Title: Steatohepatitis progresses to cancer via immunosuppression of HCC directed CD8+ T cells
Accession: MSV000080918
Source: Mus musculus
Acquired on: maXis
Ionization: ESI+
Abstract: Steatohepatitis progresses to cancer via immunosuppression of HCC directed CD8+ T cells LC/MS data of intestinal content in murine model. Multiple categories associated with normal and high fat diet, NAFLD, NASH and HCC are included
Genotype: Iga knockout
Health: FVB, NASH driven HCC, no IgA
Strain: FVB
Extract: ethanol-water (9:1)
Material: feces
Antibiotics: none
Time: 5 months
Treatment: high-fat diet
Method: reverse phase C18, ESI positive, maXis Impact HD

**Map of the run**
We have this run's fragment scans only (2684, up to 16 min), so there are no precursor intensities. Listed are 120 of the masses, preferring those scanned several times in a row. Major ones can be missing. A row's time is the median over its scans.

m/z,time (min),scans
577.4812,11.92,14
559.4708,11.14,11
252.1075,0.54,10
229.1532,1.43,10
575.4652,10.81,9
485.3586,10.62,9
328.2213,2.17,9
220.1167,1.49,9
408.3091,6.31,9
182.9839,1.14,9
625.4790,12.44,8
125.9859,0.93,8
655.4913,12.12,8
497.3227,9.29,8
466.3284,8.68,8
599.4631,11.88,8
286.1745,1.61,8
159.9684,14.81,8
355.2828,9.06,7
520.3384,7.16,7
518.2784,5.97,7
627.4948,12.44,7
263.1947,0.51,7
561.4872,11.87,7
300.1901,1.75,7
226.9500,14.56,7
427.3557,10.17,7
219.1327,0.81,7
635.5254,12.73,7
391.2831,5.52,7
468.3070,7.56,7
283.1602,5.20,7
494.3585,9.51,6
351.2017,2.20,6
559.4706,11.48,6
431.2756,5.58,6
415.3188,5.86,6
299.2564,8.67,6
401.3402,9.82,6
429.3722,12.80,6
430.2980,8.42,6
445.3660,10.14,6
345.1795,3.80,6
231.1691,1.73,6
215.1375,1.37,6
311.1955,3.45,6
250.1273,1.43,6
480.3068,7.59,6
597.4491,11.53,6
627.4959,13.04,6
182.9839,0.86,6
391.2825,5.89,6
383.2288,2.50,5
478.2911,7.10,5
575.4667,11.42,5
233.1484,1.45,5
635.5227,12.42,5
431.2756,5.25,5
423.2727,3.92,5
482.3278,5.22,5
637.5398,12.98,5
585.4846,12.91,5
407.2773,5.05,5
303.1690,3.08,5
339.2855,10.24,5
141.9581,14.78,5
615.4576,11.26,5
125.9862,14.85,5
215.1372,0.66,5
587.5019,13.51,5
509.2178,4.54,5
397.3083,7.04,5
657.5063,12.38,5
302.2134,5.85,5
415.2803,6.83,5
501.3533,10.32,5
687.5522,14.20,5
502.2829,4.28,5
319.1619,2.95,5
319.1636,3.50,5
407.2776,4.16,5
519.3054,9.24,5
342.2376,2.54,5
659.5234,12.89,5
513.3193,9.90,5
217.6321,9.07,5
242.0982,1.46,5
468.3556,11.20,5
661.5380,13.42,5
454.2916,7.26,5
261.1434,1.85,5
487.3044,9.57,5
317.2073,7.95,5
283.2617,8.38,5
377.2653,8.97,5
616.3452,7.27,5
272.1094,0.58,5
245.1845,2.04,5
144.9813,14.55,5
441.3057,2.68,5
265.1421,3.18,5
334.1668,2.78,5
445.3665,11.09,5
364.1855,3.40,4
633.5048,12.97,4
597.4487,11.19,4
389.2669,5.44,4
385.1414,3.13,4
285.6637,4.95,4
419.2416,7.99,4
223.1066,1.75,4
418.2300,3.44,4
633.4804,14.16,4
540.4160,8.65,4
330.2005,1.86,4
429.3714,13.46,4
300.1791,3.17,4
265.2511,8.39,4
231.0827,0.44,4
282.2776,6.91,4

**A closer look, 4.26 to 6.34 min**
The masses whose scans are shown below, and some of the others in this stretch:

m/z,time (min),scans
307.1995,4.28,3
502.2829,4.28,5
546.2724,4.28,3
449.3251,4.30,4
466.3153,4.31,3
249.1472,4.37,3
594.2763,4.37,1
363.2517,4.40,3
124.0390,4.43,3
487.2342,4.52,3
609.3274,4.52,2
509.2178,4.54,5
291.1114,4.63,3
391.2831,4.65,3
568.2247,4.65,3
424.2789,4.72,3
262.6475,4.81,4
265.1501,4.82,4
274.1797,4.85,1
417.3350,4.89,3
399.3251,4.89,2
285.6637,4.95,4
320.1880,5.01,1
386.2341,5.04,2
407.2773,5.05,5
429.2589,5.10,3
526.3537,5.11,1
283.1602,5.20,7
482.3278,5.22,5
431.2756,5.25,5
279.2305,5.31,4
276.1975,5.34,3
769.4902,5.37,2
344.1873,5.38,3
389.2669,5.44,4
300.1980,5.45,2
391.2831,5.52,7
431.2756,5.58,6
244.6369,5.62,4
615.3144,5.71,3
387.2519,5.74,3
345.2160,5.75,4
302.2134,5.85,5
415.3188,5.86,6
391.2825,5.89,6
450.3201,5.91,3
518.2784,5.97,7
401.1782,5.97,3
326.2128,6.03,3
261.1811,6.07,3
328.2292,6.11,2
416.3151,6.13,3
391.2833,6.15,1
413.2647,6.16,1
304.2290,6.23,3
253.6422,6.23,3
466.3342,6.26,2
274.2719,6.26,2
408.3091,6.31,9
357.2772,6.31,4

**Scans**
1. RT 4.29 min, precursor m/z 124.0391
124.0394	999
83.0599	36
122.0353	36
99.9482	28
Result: Ion formula probably C6H6NO2+.

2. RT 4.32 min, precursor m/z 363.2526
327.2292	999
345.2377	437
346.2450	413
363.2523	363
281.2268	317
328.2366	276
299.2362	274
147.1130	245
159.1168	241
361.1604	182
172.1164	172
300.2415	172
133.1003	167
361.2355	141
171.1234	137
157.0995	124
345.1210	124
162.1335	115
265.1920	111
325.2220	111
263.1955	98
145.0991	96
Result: Ion formula probably C22H35O4+.

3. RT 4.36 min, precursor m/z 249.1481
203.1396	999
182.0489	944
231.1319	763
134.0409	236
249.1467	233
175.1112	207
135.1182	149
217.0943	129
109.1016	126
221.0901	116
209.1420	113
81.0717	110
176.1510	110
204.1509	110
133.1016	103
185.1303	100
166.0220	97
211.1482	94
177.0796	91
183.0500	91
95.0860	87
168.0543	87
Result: Ion C15H21O3+, likely [M+H]+ of C15H20O3; structure open. Much of the strong signal is not assigned to this ion.

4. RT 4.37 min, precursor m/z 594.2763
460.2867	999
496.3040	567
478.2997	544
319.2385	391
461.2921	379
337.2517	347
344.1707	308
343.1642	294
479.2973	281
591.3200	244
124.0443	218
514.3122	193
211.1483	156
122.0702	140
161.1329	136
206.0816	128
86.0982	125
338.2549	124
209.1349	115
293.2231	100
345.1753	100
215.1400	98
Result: Losses from the precursor: HPO3 to 514.3122. By mass alone: 122.0702 C6H8N3+. No formula scored well. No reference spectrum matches.

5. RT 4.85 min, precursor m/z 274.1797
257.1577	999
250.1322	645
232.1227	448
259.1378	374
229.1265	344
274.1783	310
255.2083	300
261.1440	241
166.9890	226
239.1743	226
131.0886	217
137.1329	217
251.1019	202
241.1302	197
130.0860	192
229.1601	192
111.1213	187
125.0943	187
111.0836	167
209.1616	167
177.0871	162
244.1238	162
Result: By mass alone: 137.1329 C10H17+, 130.0860 C6H12NO2+. No formula scored well. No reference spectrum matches.

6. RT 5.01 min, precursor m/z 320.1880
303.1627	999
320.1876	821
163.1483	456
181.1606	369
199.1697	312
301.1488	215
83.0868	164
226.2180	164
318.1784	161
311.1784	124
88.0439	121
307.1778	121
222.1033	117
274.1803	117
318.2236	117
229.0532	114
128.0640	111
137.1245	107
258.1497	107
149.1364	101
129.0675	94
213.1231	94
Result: Ion formula probably C15H30NO4S+. This scan alone may not settle the call.

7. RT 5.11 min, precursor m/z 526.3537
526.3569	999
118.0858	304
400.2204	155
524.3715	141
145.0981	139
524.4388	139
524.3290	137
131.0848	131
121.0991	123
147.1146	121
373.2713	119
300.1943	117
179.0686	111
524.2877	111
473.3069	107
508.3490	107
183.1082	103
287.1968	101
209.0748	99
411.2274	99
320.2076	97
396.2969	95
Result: Ion formula probably C29H52NO5S+.

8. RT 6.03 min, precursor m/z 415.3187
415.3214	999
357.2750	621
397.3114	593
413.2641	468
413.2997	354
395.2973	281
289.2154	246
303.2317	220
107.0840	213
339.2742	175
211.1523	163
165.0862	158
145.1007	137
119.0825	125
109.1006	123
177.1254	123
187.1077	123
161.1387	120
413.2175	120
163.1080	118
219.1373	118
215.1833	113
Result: Ion formula probably C27H43O3+.

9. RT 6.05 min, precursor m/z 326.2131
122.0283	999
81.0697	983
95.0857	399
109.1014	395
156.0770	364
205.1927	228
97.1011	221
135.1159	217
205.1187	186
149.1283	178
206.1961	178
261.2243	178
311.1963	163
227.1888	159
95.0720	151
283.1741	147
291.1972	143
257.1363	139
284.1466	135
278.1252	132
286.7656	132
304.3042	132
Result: Ion C18H32NO2S+, likely [M+H]+ of C18H31NO2S; structure open.

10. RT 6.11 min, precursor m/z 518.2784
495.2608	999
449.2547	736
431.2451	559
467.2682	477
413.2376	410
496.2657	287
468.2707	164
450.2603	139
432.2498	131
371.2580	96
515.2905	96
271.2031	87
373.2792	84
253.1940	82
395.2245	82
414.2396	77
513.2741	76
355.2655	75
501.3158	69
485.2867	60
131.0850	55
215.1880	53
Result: By mass alone: 131.0850 C10H11+. No formula scored well. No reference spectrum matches.

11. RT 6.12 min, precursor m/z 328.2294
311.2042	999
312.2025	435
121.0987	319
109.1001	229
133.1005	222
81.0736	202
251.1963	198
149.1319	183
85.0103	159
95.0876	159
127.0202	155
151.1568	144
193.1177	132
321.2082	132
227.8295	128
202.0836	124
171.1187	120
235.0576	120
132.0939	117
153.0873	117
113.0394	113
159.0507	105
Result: Losses from the precursor: NH3 to 311.2042. By mass alone: 149.1319 C11H17+, 109.1001 C8H13+. No formula scored well. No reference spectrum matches.

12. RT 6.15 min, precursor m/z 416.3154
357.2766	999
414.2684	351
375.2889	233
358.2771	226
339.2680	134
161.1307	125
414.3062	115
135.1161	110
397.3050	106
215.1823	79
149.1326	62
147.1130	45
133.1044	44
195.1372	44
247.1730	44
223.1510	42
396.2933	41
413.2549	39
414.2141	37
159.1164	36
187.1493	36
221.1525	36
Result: Ion formula probably C26H42NO3+. This scan alone may not settle the call.
Peaks:
- m/z 135.1161 C10H15+
- m/z 149.1326 C11H17+
- m/z 195.1372 C12H19O2+
- m/z 339.2680 C24H35O+
- m/z 357.2766 C24H37O2+
- m/z 375.2889 C24H39O3+

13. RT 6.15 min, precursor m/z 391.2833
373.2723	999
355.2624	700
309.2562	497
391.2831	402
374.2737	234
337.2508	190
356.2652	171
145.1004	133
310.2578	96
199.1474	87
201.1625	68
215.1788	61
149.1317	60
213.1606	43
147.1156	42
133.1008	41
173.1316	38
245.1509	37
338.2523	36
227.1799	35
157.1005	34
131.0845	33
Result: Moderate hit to 12-Ketolithocholic acid, CC(CCC(=O)O)C1CCC2C3CCC4CC(O)CCC4(C)C3CC(=O)C12C; C24H38O4 as [M+H]+. The formula is firmer than the structure.
Peaks:
- m/z 145.1004 C11H13+
- m/z 149.1317 C11H17+
- m/z 199.1474 C15H19+
- m/z 201.1625 C15H21+
- m/z 215.1788 C16H23+
- m/z 309.2562 C23H33+
- m/z 337.2508 C24H33O+
- m/z 355.2624 C24H35O2+
- m/z 373.2723 C24H37O3+
- m/z 391.2831 precursor

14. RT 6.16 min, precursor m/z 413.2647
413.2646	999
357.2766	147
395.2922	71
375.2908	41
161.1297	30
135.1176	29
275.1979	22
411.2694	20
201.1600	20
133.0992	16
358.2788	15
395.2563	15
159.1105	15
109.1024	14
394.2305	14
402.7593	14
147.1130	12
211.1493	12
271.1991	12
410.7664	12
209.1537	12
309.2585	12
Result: Comes out with scan 13, and together they fit one molecule, C24H38O4, as [M+H]+ there and [M+Na]+ here. That would make the ion C24H38NaO4+.
Peaks:
- m/z 209.1537 C13H21O2+
- m/z 395.2563 C24H36NaO3+
- m/z 413.2646 precursor

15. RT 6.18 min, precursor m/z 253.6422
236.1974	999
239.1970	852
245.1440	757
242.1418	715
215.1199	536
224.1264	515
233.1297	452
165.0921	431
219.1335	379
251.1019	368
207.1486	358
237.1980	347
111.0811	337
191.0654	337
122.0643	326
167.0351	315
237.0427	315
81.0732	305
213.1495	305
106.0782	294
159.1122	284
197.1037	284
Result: No formula scored well. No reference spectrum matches.

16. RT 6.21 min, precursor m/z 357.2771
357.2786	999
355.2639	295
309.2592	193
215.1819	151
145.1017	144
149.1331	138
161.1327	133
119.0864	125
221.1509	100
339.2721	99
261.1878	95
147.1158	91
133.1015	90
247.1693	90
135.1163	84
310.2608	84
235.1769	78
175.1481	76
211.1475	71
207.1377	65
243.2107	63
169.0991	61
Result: Ion formula C24H37O2+; adduct and structure open.

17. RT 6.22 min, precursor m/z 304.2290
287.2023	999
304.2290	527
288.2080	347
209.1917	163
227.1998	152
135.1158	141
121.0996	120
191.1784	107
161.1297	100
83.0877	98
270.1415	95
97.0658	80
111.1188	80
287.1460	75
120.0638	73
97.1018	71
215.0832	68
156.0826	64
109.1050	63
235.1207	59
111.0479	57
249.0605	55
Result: Losses from the precursor: NH3 to 287.2023. No formula scored well. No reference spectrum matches.

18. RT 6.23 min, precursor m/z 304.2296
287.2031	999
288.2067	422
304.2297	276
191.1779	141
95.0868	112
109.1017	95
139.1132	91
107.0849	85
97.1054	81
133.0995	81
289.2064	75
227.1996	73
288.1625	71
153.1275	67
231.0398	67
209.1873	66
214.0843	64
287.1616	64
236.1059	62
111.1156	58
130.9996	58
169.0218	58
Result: Losses from the precursor: NH3 to 287.2031. By mass alone: 111.1156 C8H15+, 109.1017 C8H13+. No formula scored well. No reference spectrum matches.

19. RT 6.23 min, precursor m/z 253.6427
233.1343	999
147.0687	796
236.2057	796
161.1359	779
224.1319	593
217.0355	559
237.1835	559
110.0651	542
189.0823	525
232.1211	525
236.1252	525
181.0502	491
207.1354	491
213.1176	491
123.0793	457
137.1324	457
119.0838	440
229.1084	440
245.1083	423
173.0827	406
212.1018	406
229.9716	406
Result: No formula scored well. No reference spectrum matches.

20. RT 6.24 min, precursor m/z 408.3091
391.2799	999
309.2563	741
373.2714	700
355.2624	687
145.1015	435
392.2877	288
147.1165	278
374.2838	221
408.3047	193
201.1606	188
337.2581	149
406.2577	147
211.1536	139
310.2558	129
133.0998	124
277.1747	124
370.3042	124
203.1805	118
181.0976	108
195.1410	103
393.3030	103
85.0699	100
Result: Ion formula C24H42NO4+; adduct and structure open. Likely class: Steroids and steroid derivatives.
Peaks:
- m/z 133.0998 C10H13+
- m/z 145.1015 C11H13+
- m/z 147.1165 C11H15+
- m/z 309.2563 C23H33+
- m/z 337.2581 C20H35NO3+•
- m/z 355.2624 C24H35O2+
- m/z 373.2714 C24H37O3+
- m/z 408.3047 precursor

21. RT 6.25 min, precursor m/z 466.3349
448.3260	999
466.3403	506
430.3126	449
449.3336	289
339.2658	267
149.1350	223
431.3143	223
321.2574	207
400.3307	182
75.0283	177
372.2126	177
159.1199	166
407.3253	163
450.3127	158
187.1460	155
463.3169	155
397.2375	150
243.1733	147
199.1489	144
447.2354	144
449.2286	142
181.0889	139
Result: Losses from the precursor: H2O to 448.3260, 2 H2O to 430.3126. No formula scored well. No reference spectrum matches.

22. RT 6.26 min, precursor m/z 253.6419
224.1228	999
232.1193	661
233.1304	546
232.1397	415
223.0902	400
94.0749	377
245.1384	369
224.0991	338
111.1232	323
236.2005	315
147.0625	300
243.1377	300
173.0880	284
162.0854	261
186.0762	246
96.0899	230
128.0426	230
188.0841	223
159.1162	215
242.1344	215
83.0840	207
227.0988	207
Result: No formula scored well. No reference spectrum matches.

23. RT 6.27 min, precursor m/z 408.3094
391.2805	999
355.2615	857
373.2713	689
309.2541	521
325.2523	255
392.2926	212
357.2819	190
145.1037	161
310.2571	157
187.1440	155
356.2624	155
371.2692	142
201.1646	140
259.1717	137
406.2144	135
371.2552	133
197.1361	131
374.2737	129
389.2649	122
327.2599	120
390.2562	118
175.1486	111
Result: Ion C24H42NO4+, likely [M+NH4]+ of C24H38O4; structure open. This scan alone may not settle the call.
Candidates for C24H38O4 [M+NH4]+, with the chance of each:
- 3a,7k-chenodeoxy-cholic-acid, CC(CCC(=O)O)C1CCC2C3C(=O)CC4CC(O)CCC4(C)C3CCC12C, p=0.09
- 12-Ketolithocholic acid, CC(CCC(=O)O)C1CCC2C3CCC4CC(O)CCC4(C)C3CC(=O)C12C, p=0.07
- 7beta-Hydroxy-12-oxo-5beta-cholan-24-oic Acid, CC(CCC(=O)O)C1CCC2C3C(O)CC4CCCCC4(C)C3CC(=O)C12C, p=0.07
- CC(CCC(=O)O)C1CCC2C3CC(=O)C4CC(O)CCC4(C)C3CCC12C, p=0.05
- 3beta-Hydroxy-11-oxo-5beta-cholan-24-oic Acid, CC(CCC(=O)O)C1CCC2C3CCC4CC(O)CCC4(C)C3C(=O)CC12C, p=0.04
- none of these, p=0.68
Peaks:
- m/z 325.2523 C23H33O+
- m/z 355.2615 C24H35O2+
- m/z 373.2713 C24H37O3+
- m/z 391.2805 C24H39O4+
- m/z 392.2926 C24H40O4+•

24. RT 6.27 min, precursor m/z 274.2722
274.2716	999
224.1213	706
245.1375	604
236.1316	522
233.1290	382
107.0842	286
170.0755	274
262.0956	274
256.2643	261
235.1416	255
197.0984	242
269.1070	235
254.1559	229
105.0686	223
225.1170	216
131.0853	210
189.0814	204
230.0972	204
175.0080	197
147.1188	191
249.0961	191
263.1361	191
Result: Ion formula probably C16H36NO2+. Much of the strong signal is not assigned to this ion.

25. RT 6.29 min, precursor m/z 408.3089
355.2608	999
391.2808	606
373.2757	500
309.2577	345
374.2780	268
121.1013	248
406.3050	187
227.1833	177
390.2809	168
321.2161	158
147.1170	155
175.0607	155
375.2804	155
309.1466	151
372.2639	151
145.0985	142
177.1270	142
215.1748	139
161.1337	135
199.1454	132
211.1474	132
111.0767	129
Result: Ion C24H42NO4+, likely [M+NH4]+ of C24H38O4; structure open.

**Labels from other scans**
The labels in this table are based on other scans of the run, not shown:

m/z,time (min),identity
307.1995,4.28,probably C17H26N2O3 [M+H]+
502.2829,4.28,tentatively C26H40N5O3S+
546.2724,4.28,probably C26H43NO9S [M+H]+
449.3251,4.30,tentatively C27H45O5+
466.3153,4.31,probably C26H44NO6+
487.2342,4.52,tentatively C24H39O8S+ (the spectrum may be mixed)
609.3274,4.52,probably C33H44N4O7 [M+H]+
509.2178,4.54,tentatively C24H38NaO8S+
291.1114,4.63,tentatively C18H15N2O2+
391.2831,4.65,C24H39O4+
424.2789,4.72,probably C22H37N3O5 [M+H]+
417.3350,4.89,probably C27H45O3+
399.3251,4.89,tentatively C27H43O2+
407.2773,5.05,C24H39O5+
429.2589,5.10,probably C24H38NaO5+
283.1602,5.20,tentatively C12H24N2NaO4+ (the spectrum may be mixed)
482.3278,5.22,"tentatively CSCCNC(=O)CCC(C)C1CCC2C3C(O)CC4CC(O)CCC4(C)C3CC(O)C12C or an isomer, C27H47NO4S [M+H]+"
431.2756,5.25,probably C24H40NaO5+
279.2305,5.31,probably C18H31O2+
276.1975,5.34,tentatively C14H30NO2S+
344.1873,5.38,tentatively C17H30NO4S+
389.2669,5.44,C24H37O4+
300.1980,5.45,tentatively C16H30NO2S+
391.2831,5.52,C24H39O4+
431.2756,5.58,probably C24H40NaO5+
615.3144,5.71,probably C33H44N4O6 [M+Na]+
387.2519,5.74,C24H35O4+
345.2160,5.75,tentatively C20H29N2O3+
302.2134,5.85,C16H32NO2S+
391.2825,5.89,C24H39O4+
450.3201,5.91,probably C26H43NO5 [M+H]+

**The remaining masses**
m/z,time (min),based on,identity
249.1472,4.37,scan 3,probably C15H20O3 [M+H]+ (the spectrum may be mixed)
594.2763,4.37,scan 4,unassigned
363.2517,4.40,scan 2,tentatively C22H35O4+
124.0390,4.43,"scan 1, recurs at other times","tentatively C6H6NO2+ (perhaps background, or a peak's tail)"
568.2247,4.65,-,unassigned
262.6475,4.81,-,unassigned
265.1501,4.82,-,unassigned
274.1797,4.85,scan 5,unassigned
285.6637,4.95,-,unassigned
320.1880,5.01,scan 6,tentatively C15H30NO4S+
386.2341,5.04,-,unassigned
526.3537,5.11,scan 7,tentatively C29H52NO5S+
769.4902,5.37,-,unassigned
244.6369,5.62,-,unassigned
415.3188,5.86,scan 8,tentatively C27H43O3+
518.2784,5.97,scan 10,unassigned
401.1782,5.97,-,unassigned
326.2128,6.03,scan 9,probably C18H31NO2S [M+H]+
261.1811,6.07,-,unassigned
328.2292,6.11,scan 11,unassigned
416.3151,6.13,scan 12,tentatively C26H42NO3+
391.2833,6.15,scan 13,"tentatively 12-Ketolithocholic acid or an isomer, C24H38O4 [M+H]+"
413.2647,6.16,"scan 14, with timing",probably [M+Na]+ of the molecule that gives 391.2833 (tentatively 12-Ketolithocholic acid or an isomer)
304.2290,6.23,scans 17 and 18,unassigned
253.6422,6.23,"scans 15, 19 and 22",unassigned
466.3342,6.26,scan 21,unassigned
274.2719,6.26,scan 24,tentatively C16H36NO2+ (the spectrum may be mixed)
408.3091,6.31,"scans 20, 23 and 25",probably C24H38O4 [M+NH4]+
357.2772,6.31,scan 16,probably C24H37O2+

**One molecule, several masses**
- At 6.15 min, 2 masses probably come from one molecule, tentatively 12-Ketolithocholic acid or an isomer (C24H38O4): 391.2833 [M+H]+ and 413.2647 [M+Na]+.